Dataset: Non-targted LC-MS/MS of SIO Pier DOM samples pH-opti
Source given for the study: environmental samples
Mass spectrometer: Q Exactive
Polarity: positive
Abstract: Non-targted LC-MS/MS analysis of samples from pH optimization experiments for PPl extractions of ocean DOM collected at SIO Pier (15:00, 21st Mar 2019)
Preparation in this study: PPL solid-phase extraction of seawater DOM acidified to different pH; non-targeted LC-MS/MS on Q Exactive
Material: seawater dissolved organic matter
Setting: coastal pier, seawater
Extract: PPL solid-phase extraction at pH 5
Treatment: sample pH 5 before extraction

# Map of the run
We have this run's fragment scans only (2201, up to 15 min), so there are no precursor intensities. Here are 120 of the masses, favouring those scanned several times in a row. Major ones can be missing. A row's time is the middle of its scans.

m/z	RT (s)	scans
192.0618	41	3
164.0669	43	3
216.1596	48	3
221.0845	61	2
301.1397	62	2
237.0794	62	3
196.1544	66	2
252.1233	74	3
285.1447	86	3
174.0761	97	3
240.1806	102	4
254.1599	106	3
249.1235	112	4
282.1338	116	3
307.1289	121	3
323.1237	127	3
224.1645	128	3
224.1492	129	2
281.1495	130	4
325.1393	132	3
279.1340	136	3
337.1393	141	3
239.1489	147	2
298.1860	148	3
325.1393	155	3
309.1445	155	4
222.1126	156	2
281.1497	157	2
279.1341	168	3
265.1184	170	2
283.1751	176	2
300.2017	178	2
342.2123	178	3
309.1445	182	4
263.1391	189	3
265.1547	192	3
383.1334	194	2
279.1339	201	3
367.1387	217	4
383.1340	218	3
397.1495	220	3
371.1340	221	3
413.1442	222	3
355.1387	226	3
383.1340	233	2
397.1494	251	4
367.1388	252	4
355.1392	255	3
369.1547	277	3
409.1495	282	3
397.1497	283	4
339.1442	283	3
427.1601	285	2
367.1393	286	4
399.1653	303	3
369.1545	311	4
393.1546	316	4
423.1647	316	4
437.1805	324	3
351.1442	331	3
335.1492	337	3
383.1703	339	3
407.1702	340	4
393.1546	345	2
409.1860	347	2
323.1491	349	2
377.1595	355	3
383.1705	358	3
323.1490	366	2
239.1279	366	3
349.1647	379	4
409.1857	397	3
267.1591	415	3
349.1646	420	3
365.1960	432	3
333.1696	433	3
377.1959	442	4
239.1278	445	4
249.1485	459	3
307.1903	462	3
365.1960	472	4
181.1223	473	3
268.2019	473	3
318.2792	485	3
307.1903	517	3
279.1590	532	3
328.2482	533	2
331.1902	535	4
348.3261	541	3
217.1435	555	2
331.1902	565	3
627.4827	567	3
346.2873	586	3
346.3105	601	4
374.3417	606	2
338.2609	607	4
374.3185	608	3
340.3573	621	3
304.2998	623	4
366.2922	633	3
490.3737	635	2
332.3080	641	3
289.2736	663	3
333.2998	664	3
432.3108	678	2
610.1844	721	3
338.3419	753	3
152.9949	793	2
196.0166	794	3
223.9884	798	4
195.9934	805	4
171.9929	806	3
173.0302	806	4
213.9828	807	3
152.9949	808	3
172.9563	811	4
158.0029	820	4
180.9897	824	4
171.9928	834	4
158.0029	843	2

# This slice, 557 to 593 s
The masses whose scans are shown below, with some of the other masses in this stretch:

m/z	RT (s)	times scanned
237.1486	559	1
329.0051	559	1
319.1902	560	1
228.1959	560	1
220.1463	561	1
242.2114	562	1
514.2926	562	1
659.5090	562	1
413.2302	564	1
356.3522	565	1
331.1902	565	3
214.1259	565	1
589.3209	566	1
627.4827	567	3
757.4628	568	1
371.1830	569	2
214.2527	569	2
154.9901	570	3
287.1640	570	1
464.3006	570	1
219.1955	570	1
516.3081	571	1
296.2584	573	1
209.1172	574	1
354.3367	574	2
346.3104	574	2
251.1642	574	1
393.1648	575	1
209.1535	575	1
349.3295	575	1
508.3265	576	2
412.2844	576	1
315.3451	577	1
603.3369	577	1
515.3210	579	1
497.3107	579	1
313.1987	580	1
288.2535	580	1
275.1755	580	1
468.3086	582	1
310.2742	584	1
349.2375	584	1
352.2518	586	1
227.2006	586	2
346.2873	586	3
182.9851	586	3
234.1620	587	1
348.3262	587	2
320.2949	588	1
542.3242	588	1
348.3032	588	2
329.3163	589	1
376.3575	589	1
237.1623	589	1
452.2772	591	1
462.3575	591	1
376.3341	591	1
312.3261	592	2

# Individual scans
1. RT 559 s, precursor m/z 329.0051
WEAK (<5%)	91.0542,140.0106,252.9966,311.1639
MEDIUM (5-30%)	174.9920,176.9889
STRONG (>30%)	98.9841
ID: Candidate ion formulas, none certain: C8H11Cl2N4O6+, score 0.11.

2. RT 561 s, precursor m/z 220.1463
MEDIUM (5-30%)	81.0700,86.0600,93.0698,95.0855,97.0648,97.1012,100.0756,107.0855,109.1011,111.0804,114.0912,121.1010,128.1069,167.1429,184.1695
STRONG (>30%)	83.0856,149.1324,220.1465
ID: Tentative composition C11H23ClNO+. (p = 0.78).
Peak formulas, by exact mass: 81.0700: C6H9+ | 83.0856: C6H11+ loss of C5H12ClNO | 86.0600: C4H8NO+ loss of C7H15Cl | 93.0698: C7H9+ | 95.0855: C7H11+ | 97.0648: C6H9O+ | 97.1012: C7H13+ loss of C4H10ClNO | 100.0756: C5H10NO+ loss of C6H13Cl | 107.0855: C8H11+ | 109.1011: C8H13+ | 111.0804: C7H11O+ | 114.0912: C6H12NO+ loss of C5H11Cl | 128.1069: C7H14NO+ loss of C4H9Cl | 184.1695: C11H22NO+ loss of HCl | 220.1465: C11H23ClNO+ precursor

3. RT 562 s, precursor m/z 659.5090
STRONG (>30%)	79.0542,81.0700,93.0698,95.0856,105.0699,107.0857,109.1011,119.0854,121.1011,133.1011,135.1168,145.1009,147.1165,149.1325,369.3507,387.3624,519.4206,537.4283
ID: Fragments with one fitting formula: 149.1325 C11H17+, 147.1165 C11H15+, 145.1009 C11H13+, 135.1168 C10H15+, 133.1011 C10H13+, 121.1011 C9H13+, 119.0854 C9H11+, 109.1011 C8H13+, 107.0857 C8H11+, 105.0699 C8H9+, 95.0856 C7H11+, 93.0698 C7H9+, 81.0700 C6H9+, 79.0542 C6H7+.

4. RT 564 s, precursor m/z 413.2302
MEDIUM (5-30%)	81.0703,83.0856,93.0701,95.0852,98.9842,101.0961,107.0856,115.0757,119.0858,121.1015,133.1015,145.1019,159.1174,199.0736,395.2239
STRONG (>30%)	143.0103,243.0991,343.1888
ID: C18H38O8P+; most likely C18H37O8P as [M+H]+. No structure assigned. (p = 0.89). Class: Organic phosphoric acids and derivatives.
Peak formulas, by exact mass: 81.0703: C6H9+ | 83.0856: C6H11+ | 93.0701: C7H9+ | 95.0852: C7H11+ | 98.9842: H4O4P+ | 101.0961: C6H13O+ | 107.0856: C8H11+ | 115.0757: C6H11O2+ | 119.0858: C9H11+ | 121.1015: C9H13+ | 133.1015: C10H13+ | 143.0103: C2H8O5P+ | 145.1019: C11H13+ | 159.1174: C12H15+ | 199.0736: C6H16O5P+ | 243.0991: C8H20O6P+ loss of C10H18O2 | 343.1888: C14H32O7P+ loss of C4H6O

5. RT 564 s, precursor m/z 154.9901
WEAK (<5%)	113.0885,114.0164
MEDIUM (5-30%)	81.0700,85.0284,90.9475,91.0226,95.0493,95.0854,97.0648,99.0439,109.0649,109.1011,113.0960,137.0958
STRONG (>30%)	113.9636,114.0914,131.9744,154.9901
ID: Reads as iron adduct ion (FeC4H7N2O+). (p = 0.92)

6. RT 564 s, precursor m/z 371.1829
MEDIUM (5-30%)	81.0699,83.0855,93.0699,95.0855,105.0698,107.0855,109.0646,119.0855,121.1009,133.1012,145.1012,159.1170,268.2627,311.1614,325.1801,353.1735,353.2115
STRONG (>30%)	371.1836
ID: Tentative composition C20H28NaO5+. (p = 0.84).
Peak formulas, by exact mass: 81.0699: C6H9+ | 83.0855: C6H11+ | 93.0699: C7H9+ | 95.0855: C7H11+ | 105.0698: C8H9+ | 107.0855: C8H11+ | 109.0646: C7H9O+ | 119.0855: C9H11+ | 121.1009: C9H13+ | 133.1012: C10H13+ | 145.1012: C11H13+ | 159.1170: C12H15+ | 311.1614: C18H24NaO3+ loss of C2H4O2 | 371.1836: C20H28NaO5+ precursor

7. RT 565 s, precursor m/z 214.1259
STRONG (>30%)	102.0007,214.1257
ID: Likely Octhilinone, CCCCCCCCn1sccc1=O (C11H19NOS, [M+H]+). A better scan would help confirm this. (p = 0.86).
Peak formulas, by exact mass: 102.0007: C3H4NOS+ loss of C8H16 | 214.1257: C11H20NOS+ precursor
Chance of each structure for C11H19NOS [M+H]+: Octhilinone, CCCCCCCCn1sccc1=O 86% | 2-octoxy-1,3-thiazole, CCCCCCCCOc1nccs1 3% | not listed 11%

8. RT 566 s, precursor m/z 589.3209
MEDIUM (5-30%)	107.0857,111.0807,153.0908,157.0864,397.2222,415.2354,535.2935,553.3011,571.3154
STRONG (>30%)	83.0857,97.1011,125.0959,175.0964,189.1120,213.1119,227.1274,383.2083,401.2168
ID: Tentative composition C29H49O12+.
Peak formulas, by exact mass: 83.0857: C6H11+ | 97.1011: C7H13+ | 107.0857: C8H11+ | 111.0807: C7H11O+ | 125.0959: C8H13O+ | 153.0908: C9H13O2+ | 157.0864: C8H13O3+ | 175.0964: C8H15O4+ | 189.1120: C9H17O4+ | 213.1119: C11H17O4+ | 227.1274: C12H19O4+ | 397.2222: C21H33O7+ loss of C8H16O5 | 401.2168: C20H33O8+ loss of C9H16O4 | 553.3011: C29H45O10+ loss of 2 H2O

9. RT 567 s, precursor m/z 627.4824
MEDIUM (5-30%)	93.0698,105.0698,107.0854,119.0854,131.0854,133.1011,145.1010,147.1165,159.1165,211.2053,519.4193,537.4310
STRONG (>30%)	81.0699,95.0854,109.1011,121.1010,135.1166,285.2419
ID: Tentative composition C36H67O8+. (p = 0.50).
Peak formulas, by exact mass: 81.0699: C6H9+ | 93.0698: C7H9+ | 95.0854: C7H11+ | 105.0698: C8H9+ | 107.0854: C8H11+ | 109.1011: C8H13+ | 119.0854: C9H11+ | 121.1010: C9H13+ | 131.0854: C10H11+ | 133.1011: C10H13+ | 135.1166: C10H15+ | 145.1010: C11H13+ | 147.1165: C11H15+ | 159.1165: C12H15+ | 211.2053: C14H27O+ | 285.2419: C17H33O3+ | 537.4310: C36H57O3+

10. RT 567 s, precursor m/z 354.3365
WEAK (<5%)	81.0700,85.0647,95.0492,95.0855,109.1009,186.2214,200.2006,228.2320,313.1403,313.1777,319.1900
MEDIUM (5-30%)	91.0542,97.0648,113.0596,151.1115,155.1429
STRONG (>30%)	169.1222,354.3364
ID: Tentative composition C22H44NO2+. (p = 0.80).
Peak formulas, by exact mass: 81.0700: C6H9+ | 85.0647: C5H9O+ | 91.0542: C7H7+ | 95.0492: C6H7O+ | 95.0855: C7H11+ | 97.0648: C6H9O+ | 109.1009: C8H13+ | 113.0596: C6H9O2+ | 151.1115: C10H15O+ | 155.1429: C10H19O+ loss of C12H25NO | 169.1222: C10H17O2+ loss of C12H27N | 186.2214: C12H28N+ loss of C10H16O2 | 200.2006: C12H26NO+ loss of C10H18O | 228.2320: C14H30NO+ loss of C8H14O | 354.3364: C22H44NO2+ precursor

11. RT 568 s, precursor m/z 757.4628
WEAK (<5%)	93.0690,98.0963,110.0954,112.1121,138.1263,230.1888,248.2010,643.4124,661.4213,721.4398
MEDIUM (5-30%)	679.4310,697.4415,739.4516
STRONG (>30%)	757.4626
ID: C42H65N2O10+; most likely C42H64N2O10 as [M+H]+. No structure assigned. (p = 0.74).
Peak formulas, by exact mass: 112.1121: C7H14N+ | 248.2010: C16H26NO+ | 661.4213: C40H57N2O6+ | 679.4310: C40H59N2O7+ loss of C2H6O3 | 697.4415: C40H61N2O8+ loss of C2H4O2 | 721.4398: C42H61N2O8+ loss of 2 H2O | 739.4516: C42H63N2O9+ loss of H2O | 757.4626: C42H65N2O10+ precursor
Chance of each structure for C42H64N2O10 [M+H]+: CNCCNCC1(O)C2OC(=O)C=C2C2C(CC3(O)C2(C)CCC2C3(O)CC3CC(C(C)C4CCCC4)CCC4C(O)CCC2(C=O)C34OC(C)=O)C1O (in silico) 5% | CNCCNCC1(O)C2OC(=O)C=C2C2C(CC3(OC(C)=O)C2(C)CCC2C3(O)CC3CC(C(C)C4CCCC4)CCC4C(O)CCC2(C=O)C34O)C1O (in silico) 3% | CNCCNCC1(O)C2OC(=O)C=C2C2C(CC3(O)C2(C)CCC2C3(O)CC3CC(C(C)C4CCCC4)CCC4C(OC(C)=O)CCC2(C=O)C34O)C1O (in silico) 3% | not listed 89%

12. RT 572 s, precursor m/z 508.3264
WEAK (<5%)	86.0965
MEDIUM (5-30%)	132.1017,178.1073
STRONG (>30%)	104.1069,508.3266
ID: Likely CCC=CCC=CCC=CCC=CCC=CCC(=O)OCC(O)COC(OCC[N+](C)(C)C)C(=O)[O-] or a close isomer (C28H45NO7, [M+H]+). (p = 0.71).
Peak formulas, by exact mass: 104.1069: C5H14NO+ | 132.1017: C6H14NO2+ | 178.1073: C7H16NO4+ | 508.3266: C28H46NO7+ precursor

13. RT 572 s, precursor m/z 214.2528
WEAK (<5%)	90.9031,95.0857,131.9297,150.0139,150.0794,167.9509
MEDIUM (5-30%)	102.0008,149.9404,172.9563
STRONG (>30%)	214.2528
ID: Tentative composition C14H32N+.

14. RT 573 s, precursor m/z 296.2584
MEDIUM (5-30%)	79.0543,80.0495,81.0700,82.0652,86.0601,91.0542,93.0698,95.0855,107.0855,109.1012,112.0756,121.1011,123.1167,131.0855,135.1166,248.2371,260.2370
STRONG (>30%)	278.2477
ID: A weak lead: SPB 18:3;O2, C18H33NO2, [M+H]+. (p = 0.63).
Peak formulas, by exact mass: 79.0543: C6H7+ | 80.0495: C5H6N+ | 81.0700: C6H9+ | 82.0652: C5H8N+ | 86.0601: C4H8NO+ | 91.0542: C7H7+ | 93.0698: C7H9+ | 95.0855: C7H11+ | 107.0855: C8H11+ loss of C10H23NO2 | 109.1012: C8H13+ loss of C10H21NO2 | 112.0756: C6H10NO+ loss of C12H24O | 121.1011: C9H13+ loss of C9H21NO2 | 123.1167: C9H15+ loss of C9H19NO2 | 131.0855: C10H11+ | 135.1166: C10H15+ loss of C8H19NO2 | 248.2371: C17H30N+ loss of CH4O2 | 260.2370: C18H30N+ loss of 2 H2O | 278.2477: C18H32NO+ loss of H2O

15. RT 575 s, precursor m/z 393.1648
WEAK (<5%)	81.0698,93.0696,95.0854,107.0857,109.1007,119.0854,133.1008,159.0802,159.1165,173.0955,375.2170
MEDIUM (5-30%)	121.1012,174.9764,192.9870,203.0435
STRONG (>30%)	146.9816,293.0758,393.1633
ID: Fragments with one fitting formula: 173.0955 C12H13O+, 159.1165 C12H15+, 133.1008 C10H13+, 121.1012 C9H13+, 119.0854 C9H11+, 109.1007 C8H13+, 107.0857 C8H11+, 95.0854 C7H11+, 93.0696 C7H9+, 81.0698 C6H9+. Candidate ion formulas, none certain: C15H31NaO8P+, score 0.33.

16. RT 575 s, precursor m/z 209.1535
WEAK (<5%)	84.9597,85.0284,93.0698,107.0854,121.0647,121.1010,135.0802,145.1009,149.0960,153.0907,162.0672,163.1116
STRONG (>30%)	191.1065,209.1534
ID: The ion is C13H21O2+. Some main peaks are unassigned, so the spectrum may be mixed.

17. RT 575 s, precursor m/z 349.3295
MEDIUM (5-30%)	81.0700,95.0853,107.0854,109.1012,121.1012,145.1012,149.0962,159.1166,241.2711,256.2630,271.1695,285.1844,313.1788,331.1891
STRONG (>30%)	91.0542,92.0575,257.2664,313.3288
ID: Fragments with one fitting formula: 149.0962 C10H13O+, 145.1012 C11H13+, 121.1012 C9H13+, 109.1012 C8H13+, 107.0854 C8H11+, 95.0853 C7H11+, 91.0542 C7H7+, 81.0700 C6H9+.

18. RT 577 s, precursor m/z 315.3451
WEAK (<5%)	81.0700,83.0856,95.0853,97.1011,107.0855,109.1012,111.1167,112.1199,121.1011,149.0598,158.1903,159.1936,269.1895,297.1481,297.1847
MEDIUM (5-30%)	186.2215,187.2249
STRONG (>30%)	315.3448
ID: Fragments with one fitting formula: 111.1167 C8H15+, 109.1012 C8H13+, 107.0855 C8H11+, 97.1011 C7H13+, 95.0853 C7H11+, 83.0856 C6H11+, 81.0700 C6H9+.

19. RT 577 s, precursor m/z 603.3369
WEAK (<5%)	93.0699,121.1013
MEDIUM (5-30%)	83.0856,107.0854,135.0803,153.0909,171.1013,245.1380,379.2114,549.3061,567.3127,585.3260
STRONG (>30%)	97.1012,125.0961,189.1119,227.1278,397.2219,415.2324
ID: Tentative composition C30H51O12+.
Peak formulas, by exact mass: 83.0856: C6H11+ | 93.0699: C7H9+ | 97.1012: C7H13+ | 107.0854: C8H11+ | 121.1013: C9H13+ | 125.0961: C8H13O+ | 135.0803: C9H11O+ | 153.0909: C9H13O2+ | 171.1013: C9H15O3+ | 189.1119: C9H17O4+ | 227.1278: C12H19O4+ | 245.1380: C12H21O5+ | 379.2114: C21H31O6+ | 397.2219: C21H33O7+ | 415.2324: C21H35O8+ loss of C9H16O4 | 549.3061: C30H45O9+ loss of 3 H2O | 585.3260: C30H49O11+ loss of H2O

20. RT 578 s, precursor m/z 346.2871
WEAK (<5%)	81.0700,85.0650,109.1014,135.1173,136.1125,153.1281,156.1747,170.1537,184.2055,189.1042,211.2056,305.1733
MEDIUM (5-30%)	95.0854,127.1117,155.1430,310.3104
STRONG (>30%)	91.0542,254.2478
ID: Neutral losses: HCl to 310.3104. Fragments with one fitting formula: 155.1430 C10H19O+, 127.1117 C8H15O+, 95.0854 C7H11+, 91.0542 C7H7+.

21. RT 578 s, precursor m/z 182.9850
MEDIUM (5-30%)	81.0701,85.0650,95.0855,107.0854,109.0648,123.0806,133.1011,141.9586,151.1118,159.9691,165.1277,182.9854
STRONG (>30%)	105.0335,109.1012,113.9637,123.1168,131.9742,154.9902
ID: Reads as iron adduct ion (FeC5H7N2O2+). A better scan would help confirm this. (p = 0.80)

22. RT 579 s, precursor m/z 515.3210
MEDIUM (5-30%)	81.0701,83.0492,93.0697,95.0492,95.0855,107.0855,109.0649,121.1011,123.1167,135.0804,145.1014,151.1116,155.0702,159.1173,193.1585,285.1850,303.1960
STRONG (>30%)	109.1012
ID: C27H47O9+; most likely C27H46O9 as [M+H]+. No structure assigned. This ion alone may not settle the call. (p = 0.72).
Peak formulas, by exact mass: 81.0701: C6H9+ | 83.0492: C5H7O+ | 93.0697: C7H9+ | 95.0492: C6H7O+ | 95.0855: C7H11+ | 107.0855: C8H11+ | 109.0649: C7H9O+ | 109.1012: C8H13+ | 121.1011: C9H13+ | 123.1167: C9H15+ | 135.0804: C9H11O+ | 145.1014: C11H13+ | 151.1116: C10H15O+ | 155.0702: C8H11O3+ | 159.1173: C12H15+ | 193.1585: C13H21O+

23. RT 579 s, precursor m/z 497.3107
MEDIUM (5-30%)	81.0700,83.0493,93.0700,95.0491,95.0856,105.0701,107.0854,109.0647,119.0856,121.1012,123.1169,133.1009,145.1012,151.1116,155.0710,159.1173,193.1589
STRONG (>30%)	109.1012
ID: Elutes with scan 22, and the two masses fit one molecule, C27H46O9, as [M+H]+ there and [M+H-H2O]+ here. The ion is then C27H45O8+.
Peak formulas, by exact mass: 81.0700: C6H9+ | 83.0493: C5H7O+ | 93.0700: C7H9+ | 95.0491: C6H7O+ | 95.0856: C7H11+ | 105.0701: C8H9+ | 107.0854: C8H11+ | 109.0647: C7H9O+ | 109.1012: C8H13+ | 119.0856: C9H11+ | 121.1012: C9H13+ | 123.1169: C9H15+ | 133.1009: C10H13+ | 145.1012: C11H13+ | 151.1116: C10H15O+ | 155.0710: C8H11O3+ | 159.1173: C12H15+ | 193.1589: C13H21O+

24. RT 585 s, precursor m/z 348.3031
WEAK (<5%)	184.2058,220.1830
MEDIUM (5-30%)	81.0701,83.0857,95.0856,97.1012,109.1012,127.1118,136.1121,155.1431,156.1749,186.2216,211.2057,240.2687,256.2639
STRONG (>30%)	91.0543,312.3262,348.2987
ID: Neutral losses: HCl to 312.3262. Fragments with one fitting formula: 156.1749 C10H22N+, 136.1121 C9H14N+, 127.1118 C8H15O+, 109.1012 C8H13+, 97.1012 C7H13+, 95.0856 C7H11+, 91.0543 C7H7+, 83.0857 C6H11+, 81.0701 C6H9+.

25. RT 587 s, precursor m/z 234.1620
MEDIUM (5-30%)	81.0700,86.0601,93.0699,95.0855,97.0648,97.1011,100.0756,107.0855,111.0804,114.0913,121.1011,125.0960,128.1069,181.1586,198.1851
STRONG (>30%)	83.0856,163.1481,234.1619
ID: Tentative composition C12H25ClNO+. (p = 0.79).
Peak formulas, by exact mass: 81.0700: C6H9+ | 83.0856: C6H11+ loss of C6H14ClNO | 86.0601: C4H8NO+ loss of C8H17Cl | 93.0699: C7H9+ | 95.0855: C7H11+ | 97.0648: C6H9O+ | 97.1011: C7H13+ loss of C5H12ClNO | 100.0756: C5H10NO+ loss of C7H15Cl | 107.0855: C8H11+ | 111.0804: C7H11O+ | 114.0913: C6H12NO+ loss of C6H13Cl | 121.1011: C9H13+ | 125.0960: C8H13O+ | 128.1069: C7H14NO+ loss of C5H11Cl | 198.1851: C12H24NO+ loss of HCl | 234.1619: C12H25ClNO+ precursor

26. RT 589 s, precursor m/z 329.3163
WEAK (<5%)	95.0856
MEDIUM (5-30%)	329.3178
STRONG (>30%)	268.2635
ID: Likely N,N-dimethyl-3-(tetradecanoylamino)propan-1-amine oxide, CCCCCCCCCCCCCC(=O)NCCC[N+](C)(C)[O-] or a close isomer (C19H40N2O2, [M+H]+). (p = 0.70). Class: Fatty Acyls.
Peak formulas, by exact mass: 268.2635: C17H34NO+ loss of C2H7NO | 329.3178: C19H41N2O2+ precursor

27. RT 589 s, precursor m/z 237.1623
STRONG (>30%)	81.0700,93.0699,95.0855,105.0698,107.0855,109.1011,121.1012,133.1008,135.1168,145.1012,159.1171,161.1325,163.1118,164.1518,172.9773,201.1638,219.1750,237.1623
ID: Fragments with one fitting formula: 161.1325 C12H17+, 159.1171 C12H15+, 145.1012 C11H13+, 135.1168 C10H15+, 133.1008 C10H13+, 121.1012 C9H13+, 109.1011 C8H13+, 107.0855 C8H11+, 105.0698 C8H9+, 95.0855 C7H11+, 93.0699 C7H9+, 81.0700 C6H9+.

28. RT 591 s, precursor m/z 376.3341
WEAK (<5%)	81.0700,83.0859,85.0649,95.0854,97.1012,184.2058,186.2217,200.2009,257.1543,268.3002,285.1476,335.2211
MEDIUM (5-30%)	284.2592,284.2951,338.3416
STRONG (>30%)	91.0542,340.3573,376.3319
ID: Neutral losses: HCl to 340.3573. Fragments with one fitting formula: 95.0854 C7H11+, 91.0542 C7H7+, 83.0859 C6H11+, 81.0700 C6H9+.

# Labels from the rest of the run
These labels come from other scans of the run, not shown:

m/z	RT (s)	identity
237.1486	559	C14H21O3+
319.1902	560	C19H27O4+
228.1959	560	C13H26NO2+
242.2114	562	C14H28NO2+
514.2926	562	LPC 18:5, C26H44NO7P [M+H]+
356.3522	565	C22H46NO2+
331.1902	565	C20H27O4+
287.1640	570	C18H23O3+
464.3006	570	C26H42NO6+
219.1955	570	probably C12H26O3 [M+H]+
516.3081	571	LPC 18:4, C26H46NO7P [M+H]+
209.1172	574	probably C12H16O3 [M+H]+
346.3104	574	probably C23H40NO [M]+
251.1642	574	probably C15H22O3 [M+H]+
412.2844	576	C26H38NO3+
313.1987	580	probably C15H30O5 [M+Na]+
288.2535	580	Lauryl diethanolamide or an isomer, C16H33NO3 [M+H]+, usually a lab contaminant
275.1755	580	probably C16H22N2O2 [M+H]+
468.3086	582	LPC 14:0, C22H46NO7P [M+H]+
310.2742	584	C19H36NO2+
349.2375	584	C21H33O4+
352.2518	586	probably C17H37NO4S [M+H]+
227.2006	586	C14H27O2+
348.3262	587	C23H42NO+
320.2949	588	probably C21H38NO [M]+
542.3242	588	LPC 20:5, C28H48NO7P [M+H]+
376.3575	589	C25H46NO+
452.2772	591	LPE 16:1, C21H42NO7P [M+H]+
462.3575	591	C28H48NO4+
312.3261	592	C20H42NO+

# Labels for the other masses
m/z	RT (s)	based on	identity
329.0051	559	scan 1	unassigned
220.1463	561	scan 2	tentatively C11H23ClNO+
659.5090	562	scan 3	unassigned
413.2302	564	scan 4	probably C18H37O8P [M+H]+
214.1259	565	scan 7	likely Octhilinone, C11H19NOS [M+H]+, usually a lab contaminant
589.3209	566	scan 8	tentatively C29H49O12+
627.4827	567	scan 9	tentatively C36H67O8+
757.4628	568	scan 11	probably C42H64N2O10 [M+H]+
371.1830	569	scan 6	tentatively C20H28NaO5+
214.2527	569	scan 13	tentatively C14H32N+
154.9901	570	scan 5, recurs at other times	probably an iron adduct ion (perhaps background, or a peak's tail)
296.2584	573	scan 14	tentatively SPB 18:3;O2, C18H33NO2 [M+H]+
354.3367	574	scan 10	tentatively C22H44NO2+
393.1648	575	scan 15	unassigned
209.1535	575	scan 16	probably C13H21O2+ (the spectrum may be mixed)
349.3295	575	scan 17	unassigned
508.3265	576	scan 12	likely CCC=CCC=CCC=CCC=CCC=CCC(=O)OCC(O)COC(OCC[N+](C)(C)C)C(=O)[O-] or an isomer, C28H45NO7 [M+H]+
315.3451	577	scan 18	unassigned
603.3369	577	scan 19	tentatively C30H51O12+
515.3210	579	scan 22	probably C27H46O9 [M+H]+
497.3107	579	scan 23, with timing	probably [M+H-H2O]+ of the molecule that gives 515.3210 (C27H46O9)
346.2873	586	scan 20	unassigned
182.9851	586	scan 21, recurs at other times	probably an iron adduct ion (perhaps background, or a peak's tail)
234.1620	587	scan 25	tentatively C12H25ClNO+
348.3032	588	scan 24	unassigned
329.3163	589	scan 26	likely N,N-dimethyl-3-(tetradecanoylamino)propan-1-amine oxide or an isomer, C19H40N2O2 [M+H]+, usually a lab contaminant
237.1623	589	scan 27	unassigned
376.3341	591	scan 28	unassigned

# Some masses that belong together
- At 579 s, 2 masses probably come from one molecule, C27H46O9: 515.3210 [M+H]+ and 497.3107 [M+H-H2O]+.